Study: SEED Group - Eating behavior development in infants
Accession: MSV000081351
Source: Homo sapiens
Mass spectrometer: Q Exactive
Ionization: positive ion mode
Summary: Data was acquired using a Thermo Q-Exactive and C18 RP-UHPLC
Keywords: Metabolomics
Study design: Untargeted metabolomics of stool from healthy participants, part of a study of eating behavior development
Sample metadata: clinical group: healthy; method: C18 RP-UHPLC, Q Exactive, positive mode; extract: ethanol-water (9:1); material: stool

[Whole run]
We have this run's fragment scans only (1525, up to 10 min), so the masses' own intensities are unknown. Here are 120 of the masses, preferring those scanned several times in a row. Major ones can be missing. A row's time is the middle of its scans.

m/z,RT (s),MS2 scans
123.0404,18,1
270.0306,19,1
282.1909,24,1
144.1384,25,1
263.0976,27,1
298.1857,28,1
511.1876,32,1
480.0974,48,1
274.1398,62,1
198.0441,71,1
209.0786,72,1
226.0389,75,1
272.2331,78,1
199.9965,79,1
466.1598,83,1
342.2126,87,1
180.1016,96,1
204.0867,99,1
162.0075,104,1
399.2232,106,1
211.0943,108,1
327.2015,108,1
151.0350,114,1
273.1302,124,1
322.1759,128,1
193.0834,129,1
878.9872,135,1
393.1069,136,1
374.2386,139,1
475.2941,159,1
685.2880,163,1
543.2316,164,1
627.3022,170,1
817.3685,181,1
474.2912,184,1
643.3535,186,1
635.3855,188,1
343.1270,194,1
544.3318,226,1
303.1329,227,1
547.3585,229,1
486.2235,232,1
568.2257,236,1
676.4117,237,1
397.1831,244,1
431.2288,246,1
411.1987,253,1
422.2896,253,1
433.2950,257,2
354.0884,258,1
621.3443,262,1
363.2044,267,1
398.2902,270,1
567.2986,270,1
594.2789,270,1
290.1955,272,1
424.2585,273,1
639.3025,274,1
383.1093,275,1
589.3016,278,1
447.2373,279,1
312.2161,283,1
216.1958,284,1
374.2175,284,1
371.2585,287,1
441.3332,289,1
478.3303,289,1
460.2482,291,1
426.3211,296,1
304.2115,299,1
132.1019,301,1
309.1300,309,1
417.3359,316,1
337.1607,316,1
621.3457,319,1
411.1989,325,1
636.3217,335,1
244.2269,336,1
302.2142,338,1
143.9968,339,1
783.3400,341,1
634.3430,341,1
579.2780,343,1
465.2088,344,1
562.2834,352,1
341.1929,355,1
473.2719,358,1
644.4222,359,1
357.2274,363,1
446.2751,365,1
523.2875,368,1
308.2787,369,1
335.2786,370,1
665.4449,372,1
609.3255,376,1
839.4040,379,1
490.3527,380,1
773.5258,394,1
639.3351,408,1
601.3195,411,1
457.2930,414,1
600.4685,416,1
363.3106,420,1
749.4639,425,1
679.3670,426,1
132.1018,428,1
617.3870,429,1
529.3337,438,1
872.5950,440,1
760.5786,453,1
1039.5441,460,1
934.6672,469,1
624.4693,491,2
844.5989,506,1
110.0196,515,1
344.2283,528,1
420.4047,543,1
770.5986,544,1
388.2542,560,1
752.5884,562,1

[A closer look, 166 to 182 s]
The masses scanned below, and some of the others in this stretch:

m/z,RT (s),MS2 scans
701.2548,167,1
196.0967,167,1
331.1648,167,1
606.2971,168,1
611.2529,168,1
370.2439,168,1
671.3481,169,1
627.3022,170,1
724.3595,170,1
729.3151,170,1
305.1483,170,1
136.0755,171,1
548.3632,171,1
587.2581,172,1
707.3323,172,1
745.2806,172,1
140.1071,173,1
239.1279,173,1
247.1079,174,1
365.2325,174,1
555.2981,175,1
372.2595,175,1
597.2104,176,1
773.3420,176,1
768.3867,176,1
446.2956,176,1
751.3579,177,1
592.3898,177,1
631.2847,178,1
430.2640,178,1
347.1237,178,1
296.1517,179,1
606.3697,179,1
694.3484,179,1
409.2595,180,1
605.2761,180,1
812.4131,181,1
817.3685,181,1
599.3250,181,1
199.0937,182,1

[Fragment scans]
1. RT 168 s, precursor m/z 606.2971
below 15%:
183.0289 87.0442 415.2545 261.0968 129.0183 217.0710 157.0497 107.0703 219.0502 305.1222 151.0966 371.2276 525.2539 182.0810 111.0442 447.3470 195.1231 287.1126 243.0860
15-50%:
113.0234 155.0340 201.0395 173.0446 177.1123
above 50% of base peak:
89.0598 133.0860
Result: Tentatively COCC1OC(OC2C(COC)OC(OC3C(COC)OC(O)C(OC)C3O)C(OC)C2O)C(OC)C(O)C1O or a related isomer (C24H44O16, [M+NH4]+). A better scan would help confirm this.
Possible structures for C24H44O16 [M+NH4]+ (probability): COCC1OC(OC2C(COC)OC(OC3C(COC)OC(O)C(OC)C3O)C(OC)C2O)C(OC)C(O)C1O (0.31) | COC1C(O)OC(CO)C(OC2OC(CO)C(OC3OC(CO)C(O)C(OC)C3OC)C(OC)C2OC)C1OC (0.05) | COCC1OC(OC2C(COC)OC(OC3C(COC)OC(O)C(O)C3OC)C(O)C2OC)C(O)C(OC)C1O (0.05) | not listed (0.59)
Annotated peaks: 87.0442 C4H7O2+ | 89.0598 C4H9O2+ | 107.0703 C4H11O3+ | 113.0234 C5H5O3+ | 129.0183 C5H5O4+ | 151.0966 C6H15O4+ | 155.0340 C7H7O4+ | 157.0497 C7H9O4+ | 173.0446 C7H9O5+ | 177.1123 C8H17O4+ | 183.0289 C8H7O5+ | 201.0395 C8H9O6+ | 217.0710 C9H13O6+ | 219.0502 C8H11O7+ | 261.0968 C11H17O7+ | 305.1222 C13H21O8+ | 415.2545 C18H39O10+ (C6H9NO6 lost)

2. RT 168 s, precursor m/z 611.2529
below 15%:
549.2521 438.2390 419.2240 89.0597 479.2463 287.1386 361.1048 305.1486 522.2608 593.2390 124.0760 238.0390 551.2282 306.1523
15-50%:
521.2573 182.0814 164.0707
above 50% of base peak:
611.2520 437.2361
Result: Appears at about the same time as scan 1, and the two masses fit one molecule, C24H44O16, as [M+NH4]+ there and [M+Na]+ here. Without that clue: By mass alone: 89.0597 C4H9O2+. Candidate ion formulas, none certain: C31H39N4O7S+ 0.13.

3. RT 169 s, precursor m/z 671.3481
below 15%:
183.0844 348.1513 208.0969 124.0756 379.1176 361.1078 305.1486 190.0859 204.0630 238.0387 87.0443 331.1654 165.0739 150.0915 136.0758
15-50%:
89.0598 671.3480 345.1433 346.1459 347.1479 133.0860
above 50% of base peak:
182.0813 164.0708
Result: By mass alone: 124.0756 C7H10NO+, 89.0598 C4H9O2+, 87.0443 C4H7O2+. Possible markers: 89.0598 (polyethylene glycol unit).

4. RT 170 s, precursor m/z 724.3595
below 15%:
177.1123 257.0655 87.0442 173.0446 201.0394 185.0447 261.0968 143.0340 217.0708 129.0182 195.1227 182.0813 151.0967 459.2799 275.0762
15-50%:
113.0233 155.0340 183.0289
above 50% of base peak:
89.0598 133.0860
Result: Candidate ion formulas, none certain: C29H58NO19+ 0.62; C33H60NO12P2+ 0.10. Top candidate: [M+NH4]+ of C29H54O19. Under C29H58NO19+: assigned product ions: 261.0968 C11H17O7+, 257.0655 C11H13O7+, 217.0708 C9H13O6+, 201.0394 C8H9O6+, 185.0447 C8H9O5+, 183.0289 C8H7O5+, 177.1123 C8H17O4+, 173.0446 C7H9O5+, 155.0340 C7H7O4+, 143.0340 C6H7O4+, 129.0182 C5H5O4+, 113.0233 C5H5O3+, 89.0598 C4H9O2+, 87.0442 C4H7O2+.

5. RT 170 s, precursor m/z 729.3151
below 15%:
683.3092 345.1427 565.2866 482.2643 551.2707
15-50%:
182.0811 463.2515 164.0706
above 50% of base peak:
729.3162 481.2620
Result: Mass differences fit CH2O2 to 683.3092.

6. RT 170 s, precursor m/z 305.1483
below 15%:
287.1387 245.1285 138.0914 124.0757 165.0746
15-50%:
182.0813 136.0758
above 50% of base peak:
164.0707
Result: Composition C16H21N2O4+; not identified further.
Annotated peaks: 124.0757 C7H10NO+ (C9H11NO3 lost) | 136.0758 C8H10NO+ (C8H11NO3 lost) | 138.0914 C8H12NO+ (C8H9NO3 lost) | 164.0707 C9H10NO2+ (C7H11NO2 lost) | 182.0813 C9H12NO3+ (C7H9NO lost) | 245.1285 C14H17N2O2+ (C2H4O2 lost) | 287.1387 C16H19N2O3+ (H2O lost)

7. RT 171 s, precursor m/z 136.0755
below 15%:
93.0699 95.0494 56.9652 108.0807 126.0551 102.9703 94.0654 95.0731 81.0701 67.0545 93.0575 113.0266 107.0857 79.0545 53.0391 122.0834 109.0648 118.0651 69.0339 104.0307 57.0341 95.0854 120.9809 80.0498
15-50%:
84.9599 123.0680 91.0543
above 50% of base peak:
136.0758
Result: Composition C8H10NO+; not identified further.
Annotated peaks: 53.0391 C4H5+ (C4H5NO lost) | 57.0341 C3H5O+ (C5H5N lost) | 67.0545 C5H7+ (C3H3NO lost) | 69.0339 C4H5O+ (C4H5N lost) | 79.0545 C6H7+ (C2H3NO lost) | 80.0498 C5H6N+ (C3H4O lost) | 81.0701 C6H9+ (C2HNO lost) | 91.0543 C7H7+ (CH3NO lost) | 93.0699 C7H9+ (HNCO lost) | 94.0654 C6H8N+ (C2H2O lost) | 95.0494 C6H7O+ (C2H3N lost) | 108.0807 C7H10N+ (CO lost) | 109.0648 C7H9O+ (HCN lost) | 118.0651 C8H8N+ (H2O lost) | 123.0680 C7H9NO+• | 136.0758 C8H10NO+ precursor

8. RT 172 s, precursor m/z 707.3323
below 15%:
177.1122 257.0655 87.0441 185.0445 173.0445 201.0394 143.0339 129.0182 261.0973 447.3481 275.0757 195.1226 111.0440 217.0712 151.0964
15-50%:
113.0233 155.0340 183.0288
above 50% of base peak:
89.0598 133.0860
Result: Candidate ion formulas, none certain: C29H55O19+ 0.65. Top candidate: [M+H]+ of C29H54O19. Under C29H55O19+: fragment formulas: 257.0655 C11H13O7+, 201.0394 C8H9O6+, 185.0445 C8H9O5+, 183.0288 C8H7O5+, 177.1122 C8H17O4+, 173.0445 C7H9O5+, 155.0340 C7H7O4+, 143.0339 C6H7O4+, 113.0233 C5H5O3+, 89.0598 C4H9O2+, 87.0441 C4H7O2+.

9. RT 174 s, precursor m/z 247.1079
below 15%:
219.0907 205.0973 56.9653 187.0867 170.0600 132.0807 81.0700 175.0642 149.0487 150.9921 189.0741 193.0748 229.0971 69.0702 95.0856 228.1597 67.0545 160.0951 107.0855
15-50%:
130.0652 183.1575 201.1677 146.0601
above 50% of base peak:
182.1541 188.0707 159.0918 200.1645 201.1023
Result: Composition C13H15N2O3+; not identified further. Another ion of the same compound would help confirm this.
Annotated peaks: 67.0545 C5H7+ (C8H8N2O3 lost) | 69.0702 C5H9+ (C8H6N2O3 lost) | 81.0700 C6H9+ (C7H6N2O3 lost) | 95.0856 C7H11+ (C6H4N2O3 lost) | 130.0652 C9H8N+ (C4H7NO3 lost) | 132.0807 C9H10N+ (C4H5NO3 lost) | 146.0601 C9H8NO+ (C4H7NO2 lost) | 159.0918 C10H11N2+ (C3H4O3 lost) | 170.0600 C11H8NO+ (C2H7NO2 lost) | 187.0867 C11H11N2O+ (C2H4O2 lost) | 188.0707 C11H10NO2+ (C2H5NO lost) | 201.1023 C12H13N2O+ (CH2O2 lost) | 205.0973 C11H13N2O2+ (C2H2O lost) | 229.0971 C13H13N2O2+ (H2O lost)

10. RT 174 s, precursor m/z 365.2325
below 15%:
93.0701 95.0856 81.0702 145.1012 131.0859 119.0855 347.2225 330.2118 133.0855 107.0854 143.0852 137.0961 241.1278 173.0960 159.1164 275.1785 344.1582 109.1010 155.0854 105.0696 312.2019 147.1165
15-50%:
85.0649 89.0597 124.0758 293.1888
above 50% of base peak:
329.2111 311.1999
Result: Composition C21H33O5+; not identified further. Likely class: Steroids and steroid derivatives.
Annotated peaks: 81.0702 C6H9+ | 85.0649 C5H9O+ | 93.0701 C7H9+ | 95.0856 C7H11+ | 105.0696 C8H9+ | 107.0854 C8H11+ | 109.1010 C8H13+ | 119.0855 C9H11+ | 131.0859 C10H11+ | 137.0961 C9H13O+ | 143.0852 C11H11+ | 145.1012 C11H13+ | 147.1165 C11H15+ | 155.0854 C12H11+ | 159.1164 C12H15+ | 173.0960 C12H13O+ (C9H20O4 lost) | 275.1785 C21H23+ | 293.1888 C21H25O+ | 311.1999 C21H27O2+ (3 H2O lost) | 329.2111 C21H29O3+ (2 H2O lost) | 347.2225 C21H31O4+ (H2O lost)

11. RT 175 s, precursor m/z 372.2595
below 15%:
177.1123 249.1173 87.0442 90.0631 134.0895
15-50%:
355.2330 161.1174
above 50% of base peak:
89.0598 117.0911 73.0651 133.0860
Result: [M+NH4]+ of C16H34O8, probably CCOCCOCCOCCOCCOCCOCCOCCO. Likely class: Organooxygen compounds.
Possible structures for C16H34O8 [M+NH4]+ (probability): CCOCCOCCOCCOCCOCCOCCOCCO (0.73) | not listed (0.27)
Annotated peaks: 73.0651 C4H9O+ (piece *CCOCC) | 89.0598 C4H9O2+ | 117.0911 C6H13O2+ (piece *CCOCCOCC) | 161.1174 C8H17O3+ (piece *CCOCCOCCOCC) | 177.1123 C8H17O4+ | 355.2330 C16H35O8+ (NH3 lost)

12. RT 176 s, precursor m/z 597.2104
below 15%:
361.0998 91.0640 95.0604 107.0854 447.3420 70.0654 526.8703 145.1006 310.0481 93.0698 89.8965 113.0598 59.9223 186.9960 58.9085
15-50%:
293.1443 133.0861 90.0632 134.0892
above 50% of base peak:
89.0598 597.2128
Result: By mass alone: 145.1006 C11H13+, 107.0854 C8H11+, 95.0604 C5H7N2+, 93.0698 C7H9+, 89.0598 C4H9O2+, 70.0654 C4H8N+. Possible markers: 89.0598 (polyethylene glycol unit). Candidate ion formulas, none certain: C27H37N2O11S+ 0.09.

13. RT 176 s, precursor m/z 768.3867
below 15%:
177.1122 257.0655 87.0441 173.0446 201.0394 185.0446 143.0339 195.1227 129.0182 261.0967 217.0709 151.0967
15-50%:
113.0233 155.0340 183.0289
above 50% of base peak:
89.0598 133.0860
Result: By mass alone: 113.0233 C5H5O3+, 89.0598 C4H9O2+, 87.0441 C4H7O2+. Possible markers: 89.0598 (polyethylene glycol unit).

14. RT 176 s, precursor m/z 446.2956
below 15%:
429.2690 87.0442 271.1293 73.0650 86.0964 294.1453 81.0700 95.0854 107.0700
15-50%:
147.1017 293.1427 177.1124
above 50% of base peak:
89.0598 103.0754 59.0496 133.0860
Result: [M+NH4]+ of C19H40O10, probably nonaethylene glycol monomethyl ether, COCCOCCOCCOCCOCCOCCOCCOCCOCCO. Likely class: Organooxygen compounds.
Possible structures for C19H40O10 [M+NH4]+ (probability): nonaethylene glycol monomethyl ether, COCCOCCOCCOCCOCCOCCOCCOCCOCCO (0.74) | not listed (0.26)
Annotated peaks: 59.0496 C3H7O+ | 73.0650 C4H9O+ | 87.0442 C4H7O2+ | 89.0598 C4H9O2+ | 103.0754 C5H11O2+ (piece *CCOCCOC) | 147.1017 C7H15O3+ (piece *CCOCCOCCOC) | 177.1124 C8H17O4+ | 429.2690 C19H41O10+ (NH3 lost)

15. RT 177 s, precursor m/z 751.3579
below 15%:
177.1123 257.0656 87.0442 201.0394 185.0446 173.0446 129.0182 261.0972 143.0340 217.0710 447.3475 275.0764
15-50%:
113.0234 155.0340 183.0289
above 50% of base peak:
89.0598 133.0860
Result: By mass alone: 155.0340 C7H7O4+, 113.0234 C5H5O3+, 89.0598 C4H9O2+, 87.0442 C4H7O2+. Possible markers: 89.0598 (polyethylene glycol unit). Candidate ion formulas, none certain: C31H59O20+ 0.46.

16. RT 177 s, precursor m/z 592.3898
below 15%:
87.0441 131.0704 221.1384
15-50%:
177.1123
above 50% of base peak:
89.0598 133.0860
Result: C26H58NO13+; most likely C26H54O13 as [M+NH4]+. No structure assigned. Likely class: Organooxygen compounds.
Possible structures for C26H54O13 [M+NH4]+ (probability): CCOCCOCCOCCOCCOCCOCCOCCOCCOCCOCCOCCOCCO (0.43) | OCCOCCOCCOCCOCCOCCCCOCCOCCOCCOCCOCCOCCO (0.05) | not listed (0.52)
Annotated peaks: 87.0441 C4H7O2+ | 89.0598 C4H9O2+ | 177.1123 C8H17O4+

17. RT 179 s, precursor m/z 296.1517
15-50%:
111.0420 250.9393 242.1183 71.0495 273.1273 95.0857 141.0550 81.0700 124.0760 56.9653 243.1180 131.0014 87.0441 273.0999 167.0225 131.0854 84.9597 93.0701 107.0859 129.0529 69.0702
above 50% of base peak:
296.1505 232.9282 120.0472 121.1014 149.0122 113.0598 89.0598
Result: By mass alone: 131.0854 C10H11+, 124.0760 C7H10NO+, 107.0859 C8H11+, 95.0857 C7H11+, 93.0701 C7H9+, 89.0598 C4H9O2+, 87.0441 C4H7O2+, 81.0700 C6H9+, 71.0495 C4H7O+, 69.0702 C5H9+. Possible markers: 89.0598 (polyethylene glycol unit).

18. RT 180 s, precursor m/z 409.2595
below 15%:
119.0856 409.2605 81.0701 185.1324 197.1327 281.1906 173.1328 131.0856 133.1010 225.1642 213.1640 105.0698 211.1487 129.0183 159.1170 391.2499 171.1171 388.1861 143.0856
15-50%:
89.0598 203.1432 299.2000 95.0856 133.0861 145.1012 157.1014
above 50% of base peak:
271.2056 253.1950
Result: Candidate ion formulas, none certain: C23H37O6+ 0.56. Under C23H37O6+: assigned ions: 391.2499 C23H35O5+, 299.2000 C20H27O2+, 281.1906 C20H25O+, 271.2056 C19H27O+, 213.1640 C16H21+, 211.1487 C16H19+, 203.1432 C14H19O+, 197.1327 C15H17+, 185.1324 C14H17+, 173.1328 C13H17+, 171.1171 C13H15+, 159.1170 C12H15+, 157.1014 C12H13+, 145.1012 C11H13+, 143.0856 C11H11+, 131.0856 C10H11+, 129.0183 C5H5O4+, 119.0856 C9H11+, 105.0698 C8H9+, 95.0856 C7H11+, 81.0701 C6H9+.

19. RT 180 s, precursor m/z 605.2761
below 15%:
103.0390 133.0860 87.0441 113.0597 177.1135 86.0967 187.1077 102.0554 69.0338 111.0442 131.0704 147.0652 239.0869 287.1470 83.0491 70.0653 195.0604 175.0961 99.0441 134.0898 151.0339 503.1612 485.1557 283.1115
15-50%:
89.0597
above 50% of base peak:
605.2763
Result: By mass alone: 131.0704 C6H11O3+, 113.0597 C6H9O2+, 111.0442 C6H7O2+, 103.0390 C4H7O3+, 102.0554 C4H8NO2+, 89.0597 C4H9O2+, 87.0441 C4H7O2+, 86.0967 C5H12N+, 83.0491 C5H7O+, 69.0338 C4H5O+. Possible markers: 89.0597 (polyethylene glycol unit). Candidate ion formulas, none certain: C23H45N2O16+ 0.39.

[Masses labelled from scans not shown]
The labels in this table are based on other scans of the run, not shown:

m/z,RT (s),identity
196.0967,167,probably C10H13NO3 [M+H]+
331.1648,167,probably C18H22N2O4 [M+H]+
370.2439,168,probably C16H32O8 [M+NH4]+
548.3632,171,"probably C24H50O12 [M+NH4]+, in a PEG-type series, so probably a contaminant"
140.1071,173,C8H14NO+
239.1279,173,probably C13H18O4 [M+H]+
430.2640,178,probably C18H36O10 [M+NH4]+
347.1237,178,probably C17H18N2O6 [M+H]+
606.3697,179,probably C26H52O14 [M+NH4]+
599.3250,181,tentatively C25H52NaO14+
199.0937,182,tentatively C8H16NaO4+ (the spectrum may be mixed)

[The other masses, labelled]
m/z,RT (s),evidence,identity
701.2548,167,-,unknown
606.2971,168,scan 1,"tentatively COCC1OC(OC2C(COC)OC(OC3C(COC)OC(O)C(OC)C3O)C(OC)C2O)C(OC)C(O)C1O or an isomer, C24H44O16 [M+NH4]+"
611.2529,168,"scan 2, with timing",probably [M+Na]+ of the molecule that gives 606.2971 (C24H44O16)
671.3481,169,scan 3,unknown
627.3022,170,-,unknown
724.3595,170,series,"likely a PEG-type polymer or detergent, one of a series 44.026 Da apart in neutral mass"
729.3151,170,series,"likely a PEG-type polymer or detergent, one of a series 44.026 Da apart in neutral mass"
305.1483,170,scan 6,C16H21N2O4+
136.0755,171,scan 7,C8H10NO+
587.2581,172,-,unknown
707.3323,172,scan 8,unknown
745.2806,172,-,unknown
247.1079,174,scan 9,probably C13H15N2O3+
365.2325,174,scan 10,C21H33O5+
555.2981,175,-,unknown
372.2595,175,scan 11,"likely CCOCCOCCOCCOCCOCCOCCOCCO, C16H34O8 [M+NH4]+, usually a lab contaminant"
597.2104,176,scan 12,unknown
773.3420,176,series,"likely a PEG-type polymer or detergent, one of a series 44.026 Da apart in neutral mass"
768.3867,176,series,"likely a PEG-type polymer or detergent, one of a series 44.026 Da apart in neutral mass"
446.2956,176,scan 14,"likely nonaethylene glycol monomethyl ether, C19H40O10 [M+NH4]+, usually a lab contaminant"
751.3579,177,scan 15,unknown
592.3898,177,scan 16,"probably C26H54O13 [M+NH4]+, in a PEG-type series, so probably a contaminant"
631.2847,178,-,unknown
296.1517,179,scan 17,unknown
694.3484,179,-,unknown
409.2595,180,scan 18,unknown
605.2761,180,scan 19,unknown
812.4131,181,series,"likely a PEG-type polymer or detergent, one of a series 44.026 Da apart in neutral mass"
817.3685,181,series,"likely a PEG-type polymer or detergent, one of a series 44.026 Da apart in neutral mass"

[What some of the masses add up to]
- At 168 s, 2 masses probably come from one molecule, tentatively COCC1OC(OC2C(COC)OC(OC3C(COC)OC(O)C(OC)C3O)C(OC)C2O)C(OC)C(O)C1O or an isomer (C24H44O16): 606.2971 [M+NH4]+ and 611.2529 [M+Na]+.